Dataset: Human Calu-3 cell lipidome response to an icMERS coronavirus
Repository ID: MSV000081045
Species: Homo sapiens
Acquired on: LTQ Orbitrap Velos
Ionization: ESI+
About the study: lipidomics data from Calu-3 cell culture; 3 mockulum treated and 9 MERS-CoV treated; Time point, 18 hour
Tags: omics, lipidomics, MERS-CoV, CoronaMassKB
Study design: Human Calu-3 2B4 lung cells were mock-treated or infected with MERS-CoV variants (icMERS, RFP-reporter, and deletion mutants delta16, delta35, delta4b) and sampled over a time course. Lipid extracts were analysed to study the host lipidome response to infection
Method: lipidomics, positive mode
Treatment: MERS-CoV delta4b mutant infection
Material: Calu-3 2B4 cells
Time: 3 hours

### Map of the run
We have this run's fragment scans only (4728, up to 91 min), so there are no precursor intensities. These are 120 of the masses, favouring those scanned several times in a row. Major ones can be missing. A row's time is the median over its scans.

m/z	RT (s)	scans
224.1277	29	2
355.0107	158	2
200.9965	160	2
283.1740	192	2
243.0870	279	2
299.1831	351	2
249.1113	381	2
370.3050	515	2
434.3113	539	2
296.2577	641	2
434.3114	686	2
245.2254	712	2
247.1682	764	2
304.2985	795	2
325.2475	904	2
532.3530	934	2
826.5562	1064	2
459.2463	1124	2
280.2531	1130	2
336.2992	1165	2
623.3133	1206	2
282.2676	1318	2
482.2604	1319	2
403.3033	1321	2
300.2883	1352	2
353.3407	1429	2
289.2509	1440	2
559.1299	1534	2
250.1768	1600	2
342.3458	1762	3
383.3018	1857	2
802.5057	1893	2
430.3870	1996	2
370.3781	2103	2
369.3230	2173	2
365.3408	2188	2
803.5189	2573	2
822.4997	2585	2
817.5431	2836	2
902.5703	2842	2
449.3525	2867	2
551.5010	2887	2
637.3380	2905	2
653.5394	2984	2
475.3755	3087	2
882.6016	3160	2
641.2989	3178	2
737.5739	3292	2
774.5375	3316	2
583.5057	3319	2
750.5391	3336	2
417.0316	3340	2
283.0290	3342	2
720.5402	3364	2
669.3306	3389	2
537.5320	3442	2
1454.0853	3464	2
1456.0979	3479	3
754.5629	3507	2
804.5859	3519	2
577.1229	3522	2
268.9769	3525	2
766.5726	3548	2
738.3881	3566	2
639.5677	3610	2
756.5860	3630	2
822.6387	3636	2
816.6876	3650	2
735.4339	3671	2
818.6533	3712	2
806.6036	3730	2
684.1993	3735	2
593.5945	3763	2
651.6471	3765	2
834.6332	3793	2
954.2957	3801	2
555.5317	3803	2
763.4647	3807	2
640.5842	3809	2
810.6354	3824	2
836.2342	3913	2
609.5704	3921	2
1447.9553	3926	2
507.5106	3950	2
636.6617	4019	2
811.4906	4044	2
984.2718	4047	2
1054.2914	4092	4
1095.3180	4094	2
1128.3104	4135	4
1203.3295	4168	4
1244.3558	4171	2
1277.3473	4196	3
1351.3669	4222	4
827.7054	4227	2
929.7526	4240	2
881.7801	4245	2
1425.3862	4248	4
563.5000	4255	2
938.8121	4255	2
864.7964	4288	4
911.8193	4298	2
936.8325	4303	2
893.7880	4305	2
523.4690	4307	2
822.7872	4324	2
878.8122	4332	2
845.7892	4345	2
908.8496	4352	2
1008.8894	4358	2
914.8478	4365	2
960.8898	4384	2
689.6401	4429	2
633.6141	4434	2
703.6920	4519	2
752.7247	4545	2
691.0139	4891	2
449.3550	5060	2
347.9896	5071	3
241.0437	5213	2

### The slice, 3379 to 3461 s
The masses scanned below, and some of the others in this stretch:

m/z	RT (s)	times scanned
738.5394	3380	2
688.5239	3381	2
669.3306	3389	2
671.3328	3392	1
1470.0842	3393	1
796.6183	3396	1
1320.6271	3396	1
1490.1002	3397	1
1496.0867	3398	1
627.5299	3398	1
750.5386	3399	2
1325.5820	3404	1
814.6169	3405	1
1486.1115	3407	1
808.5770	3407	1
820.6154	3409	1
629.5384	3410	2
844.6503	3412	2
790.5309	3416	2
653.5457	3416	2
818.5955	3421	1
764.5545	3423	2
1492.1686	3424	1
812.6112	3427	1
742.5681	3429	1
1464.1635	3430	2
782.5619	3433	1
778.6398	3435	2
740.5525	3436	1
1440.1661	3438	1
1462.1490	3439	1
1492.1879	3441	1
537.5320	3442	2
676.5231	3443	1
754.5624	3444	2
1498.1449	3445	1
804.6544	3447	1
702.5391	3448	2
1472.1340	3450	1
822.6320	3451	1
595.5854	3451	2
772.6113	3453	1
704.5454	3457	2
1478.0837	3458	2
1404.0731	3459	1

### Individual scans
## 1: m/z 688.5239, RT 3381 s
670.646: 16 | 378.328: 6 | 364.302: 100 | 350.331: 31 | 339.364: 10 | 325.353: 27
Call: Composition C38H75NO7P+; not identified further. A better scan would help confirm this.

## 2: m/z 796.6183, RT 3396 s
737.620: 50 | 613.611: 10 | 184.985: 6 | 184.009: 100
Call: Best ion formula, uncertain: C46H87NO7P+.

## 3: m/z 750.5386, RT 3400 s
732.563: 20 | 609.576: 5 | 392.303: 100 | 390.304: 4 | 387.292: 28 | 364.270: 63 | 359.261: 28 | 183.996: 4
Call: Best ion formula, uncertain: C43H77NO7P+. (p = 0.54).
Peak formulas, by exact mass:
- 359.261 = C26H33N+•
- 387.292 = C28H37N+•

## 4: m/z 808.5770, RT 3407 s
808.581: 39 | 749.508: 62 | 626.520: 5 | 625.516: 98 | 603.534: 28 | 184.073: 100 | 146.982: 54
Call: Best ion formula, uncertain: C44H84NNaO8P+. (p = 0.69). Class: Glycerophospholipids. A better scan would help confirm this.
Peak formulas, by exact mass:
- 146.982 = C2H5NaO4P+
- 749.508 = C41H75NaO8P+ (loss of C3H9N)
- 808.581 = C44H84NNaO8P+ precursor

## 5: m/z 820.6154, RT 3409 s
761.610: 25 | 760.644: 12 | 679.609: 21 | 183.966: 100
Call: Best ion formula, uncertain: C48H87NO7P+. A better scan would help confirm this.

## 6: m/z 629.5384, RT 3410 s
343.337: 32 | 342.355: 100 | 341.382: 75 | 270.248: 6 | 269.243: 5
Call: Best ion formula, uncertain: C41H71O4+. The selected precursor is its M+2 isotope peak.

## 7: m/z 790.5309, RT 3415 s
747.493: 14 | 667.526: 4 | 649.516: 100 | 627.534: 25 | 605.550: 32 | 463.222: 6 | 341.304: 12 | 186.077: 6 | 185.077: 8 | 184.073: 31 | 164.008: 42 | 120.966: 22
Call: Best ion formula, uncertain: C43H78NNaO8P+. (p = 0.79). Class: Glycerophospholipids. A better scan would help confirm this.
Peak formulas, by exact mass:
- 164.008 = C2H8NNaO4P+
- 341.304 = C21H41O3+
- 463.222 = C23H37NaO6P+
- 649.516 = C41H70NaO4+
- 747.493 = C41H73NaO8P+ (loss of C2H5N)

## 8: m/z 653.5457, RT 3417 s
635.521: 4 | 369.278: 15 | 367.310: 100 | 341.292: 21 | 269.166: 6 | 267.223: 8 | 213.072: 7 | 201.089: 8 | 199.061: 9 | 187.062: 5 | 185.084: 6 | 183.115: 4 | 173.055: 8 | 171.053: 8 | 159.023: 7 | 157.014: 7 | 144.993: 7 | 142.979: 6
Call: Composition C43H73O4+; not identified further. A better scan would help confirm this. Some main peaks are unassigned, so the spectrum may be mixed.

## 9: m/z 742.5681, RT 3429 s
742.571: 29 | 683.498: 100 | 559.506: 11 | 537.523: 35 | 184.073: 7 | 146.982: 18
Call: Ion C40H82NNaO7P+, likely [M+Na]+ of C40H82NO7P; structure open. (p = 0.95). Class: Glycerophospholipids.
Peak formulas, by exact mass:
- 146.982 = C2H5NaO4P+
- 537.523 = C35H69O3+
- 683.498 = C37H73NaO7P+ (loss of C3H9N)
- 742.571 = C40H82NNaO7P+ precursor

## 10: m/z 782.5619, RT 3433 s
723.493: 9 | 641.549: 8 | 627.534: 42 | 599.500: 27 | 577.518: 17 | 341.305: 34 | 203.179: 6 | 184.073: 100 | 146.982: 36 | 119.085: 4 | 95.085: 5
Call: Best ion formula, uncertain: C42H82NNaO8P+. (p = 0.77). Class: Glycerophospholipids.
Peak formulas, by exact mass:
- 95.085 = C7H11+
- 119.085 = C9H11+
- 146.982 = C2H5NaO4P+
- 203.179 = C15H23+
- 341.305 = C21H41O3+
- 723.493 = C39H73NaO8P+ (loss of C3H9N)

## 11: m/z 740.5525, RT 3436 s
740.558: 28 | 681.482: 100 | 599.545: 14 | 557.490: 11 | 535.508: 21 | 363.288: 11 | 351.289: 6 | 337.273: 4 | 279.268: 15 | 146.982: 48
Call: Ion C40H80NNaO7P+, likely [M+Na]+ of C40H80NO7P; structure open. (p = 0.93). Class: Glycerophospholipids.
Peak formulas, by exact mass:
- 146.982 = C2H5NaO4P+
- 279.268 = C19H35O+
- 337.273 = C21H37O3+
- 351.289 = C22H39O3+
- 681.482 = C37H71NaO7P+ (loss of C3H9N)
- 740.558 = C40H80NNaO7P+ precursor

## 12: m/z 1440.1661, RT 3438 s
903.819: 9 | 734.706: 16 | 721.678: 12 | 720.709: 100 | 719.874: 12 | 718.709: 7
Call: Best ion formula, uncertain: C80H165N2O14P2+. Another ion of the same compound would help confirm this. Some main peaks are unassigned, so the spectrum may be mixed.

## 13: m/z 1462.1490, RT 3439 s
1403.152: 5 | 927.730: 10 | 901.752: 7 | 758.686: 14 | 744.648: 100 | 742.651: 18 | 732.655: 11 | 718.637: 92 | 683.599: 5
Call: Best ion formula, uncertain: C80H164N2NaO14P2+. Another ion of the same compound would help confirm this. Some main peaks are unassigned, so the spectrum may be mixed.

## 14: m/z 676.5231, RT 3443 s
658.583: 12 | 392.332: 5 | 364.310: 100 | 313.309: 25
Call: Best ion formula, uncertain: C37H75NO7P+. (p = 0.83). Class: Glycerophospholipids. A better scan would help confirm this.
Peak formulas, by exact mass:
- 313.309 = C20H41O2+

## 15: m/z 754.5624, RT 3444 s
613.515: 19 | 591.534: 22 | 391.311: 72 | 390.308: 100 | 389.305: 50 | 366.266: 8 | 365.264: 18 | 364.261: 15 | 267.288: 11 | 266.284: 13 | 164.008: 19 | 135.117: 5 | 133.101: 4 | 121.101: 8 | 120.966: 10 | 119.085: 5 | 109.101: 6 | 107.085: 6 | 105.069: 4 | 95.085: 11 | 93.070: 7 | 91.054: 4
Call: Low-mass fragments fit 121.101 C9H13+, 109.101 C8H13+, 107.085 C8H11+, 95.085 C7H11+, 93.070 C7H9+. No formula scored well. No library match.

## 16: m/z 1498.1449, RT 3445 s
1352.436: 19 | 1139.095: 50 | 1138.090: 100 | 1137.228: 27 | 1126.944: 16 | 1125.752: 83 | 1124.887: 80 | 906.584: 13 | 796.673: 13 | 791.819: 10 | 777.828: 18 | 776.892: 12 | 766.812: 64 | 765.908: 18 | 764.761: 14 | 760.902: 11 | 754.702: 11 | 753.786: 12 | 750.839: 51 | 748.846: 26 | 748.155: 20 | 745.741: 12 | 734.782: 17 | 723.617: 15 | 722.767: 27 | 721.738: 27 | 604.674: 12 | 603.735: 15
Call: Best ion formula, uncertain: C82H164NO17P2+. The selected precursor is its M+1 isotope peak.

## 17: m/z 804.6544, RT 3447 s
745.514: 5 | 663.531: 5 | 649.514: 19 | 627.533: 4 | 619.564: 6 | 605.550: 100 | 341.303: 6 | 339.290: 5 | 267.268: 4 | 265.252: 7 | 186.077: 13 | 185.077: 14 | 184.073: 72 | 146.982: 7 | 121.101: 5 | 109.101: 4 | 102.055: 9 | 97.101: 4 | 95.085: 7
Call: Low-mass fragments fit 102.055 C4H8NO2+, 95.085 C7H11+. No formula scored well. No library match.

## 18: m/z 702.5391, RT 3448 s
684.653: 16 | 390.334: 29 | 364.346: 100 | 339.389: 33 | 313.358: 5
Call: Composition C39H77NO7P+; not identified further. A better scan would help confirm this. Some main peaks are unassigned, so the spectrum may be mixed.

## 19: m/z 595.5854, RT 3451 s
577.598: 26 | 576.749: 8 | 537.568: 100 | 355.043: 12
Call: Likely inorganic or metal-containing ion. (p = 0.65)

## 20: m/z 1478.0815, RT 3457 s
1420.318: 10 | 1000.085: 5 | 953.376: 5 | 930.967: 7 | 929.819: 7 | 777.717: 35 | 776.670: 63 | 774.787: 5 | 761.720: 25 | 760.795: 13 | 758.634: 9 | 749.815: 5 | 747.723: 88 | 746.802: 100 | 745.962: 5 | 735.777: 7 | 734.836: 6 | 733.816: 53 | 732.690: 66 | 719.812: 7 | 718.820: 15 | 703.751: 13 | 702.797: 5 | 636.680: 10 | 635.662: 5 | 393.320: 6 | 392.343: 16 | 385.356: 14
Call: Best ion formula, uncertain: C82H156N2NaO14P2+. Another ion of the same compound would help confirm this. Some main peaks are unassigned, so the spectrum may be mixed.

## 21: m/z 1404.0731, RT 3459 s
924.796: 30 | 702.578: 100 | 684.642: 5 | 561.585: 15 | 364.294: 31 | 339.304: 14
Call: Composition C78H153N2O14P2+; not identified further. Another ion of the same compound would help confirm this. Some main peaks are unassigned, so the spectrum may be mixed.

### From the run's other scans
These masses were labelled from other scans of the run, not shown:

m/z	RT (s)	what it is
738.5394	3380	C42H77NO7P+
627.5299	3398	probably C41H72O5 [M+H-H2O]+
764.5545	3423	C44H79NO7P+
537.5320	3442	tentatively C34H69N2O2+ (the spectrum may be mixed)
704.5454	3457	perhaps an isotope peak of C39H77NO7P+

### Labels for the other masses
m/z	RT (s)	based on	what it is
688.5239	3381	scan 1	probably C38H75NO7P+
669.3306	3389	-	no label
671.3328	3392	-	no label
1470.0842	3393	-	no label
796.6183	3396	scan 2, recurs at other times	tentatively C46H87NO7P+ (perhaps background, or a peak's tail)
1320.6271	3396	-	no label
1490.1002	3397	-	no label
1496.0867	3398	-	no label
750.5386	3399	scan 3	tentatively C43H77NO7P+
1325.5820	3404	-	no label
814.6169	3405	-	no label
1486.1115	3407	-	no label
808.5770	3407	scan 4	tentatively C44H84NNaO8P+
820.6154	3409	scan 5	tentatively C48H87NO7P+
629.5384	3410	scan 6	perhaps an isotope peak of C41H71O4+
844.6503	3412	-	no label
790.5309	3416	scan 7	tentatively C43H78NNaO8P+
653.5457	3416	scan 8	probably C43H73O4+ (the spectrum may be mixed)
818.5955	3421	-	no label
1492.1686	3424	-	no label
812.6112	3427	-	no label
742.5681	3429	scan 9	probably C40H82NO7P [M+Na]+
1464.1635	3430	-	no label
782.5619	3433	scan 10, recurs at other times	tentatively C42H82NNaO8P+ (perhaps background, or a peak's tail)
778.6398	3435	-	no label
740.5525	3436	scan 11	probably C40H80NO7P [M+Na]+
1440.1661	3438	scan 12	tentatively C80H165N2O14P2+ (the spectrum may be mixed)
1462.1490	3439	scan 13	tentatively C80H164N2NaO14P2+ (the spectrum may be mixed)
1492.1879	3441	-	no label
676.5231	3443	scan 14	tentatively C37H75NO7P+
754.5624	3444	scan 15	no label
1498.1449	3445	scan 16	perhaps an isotope peak of C82H164NO17P2+
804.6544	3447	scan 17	no label
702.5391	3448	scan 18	probably C39H77NO7P+ (the spectrum may be mixed)
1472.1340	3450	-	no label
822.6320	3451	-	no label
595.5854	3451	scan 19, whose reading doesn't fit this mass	no label
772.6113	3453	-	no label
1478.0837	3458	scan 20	tentatively C82H156N2NaO14P2+ (the spectrum may be mixed)
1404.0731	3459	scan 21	probably C78H153N2O14P2+ (the spectrum may be mixed)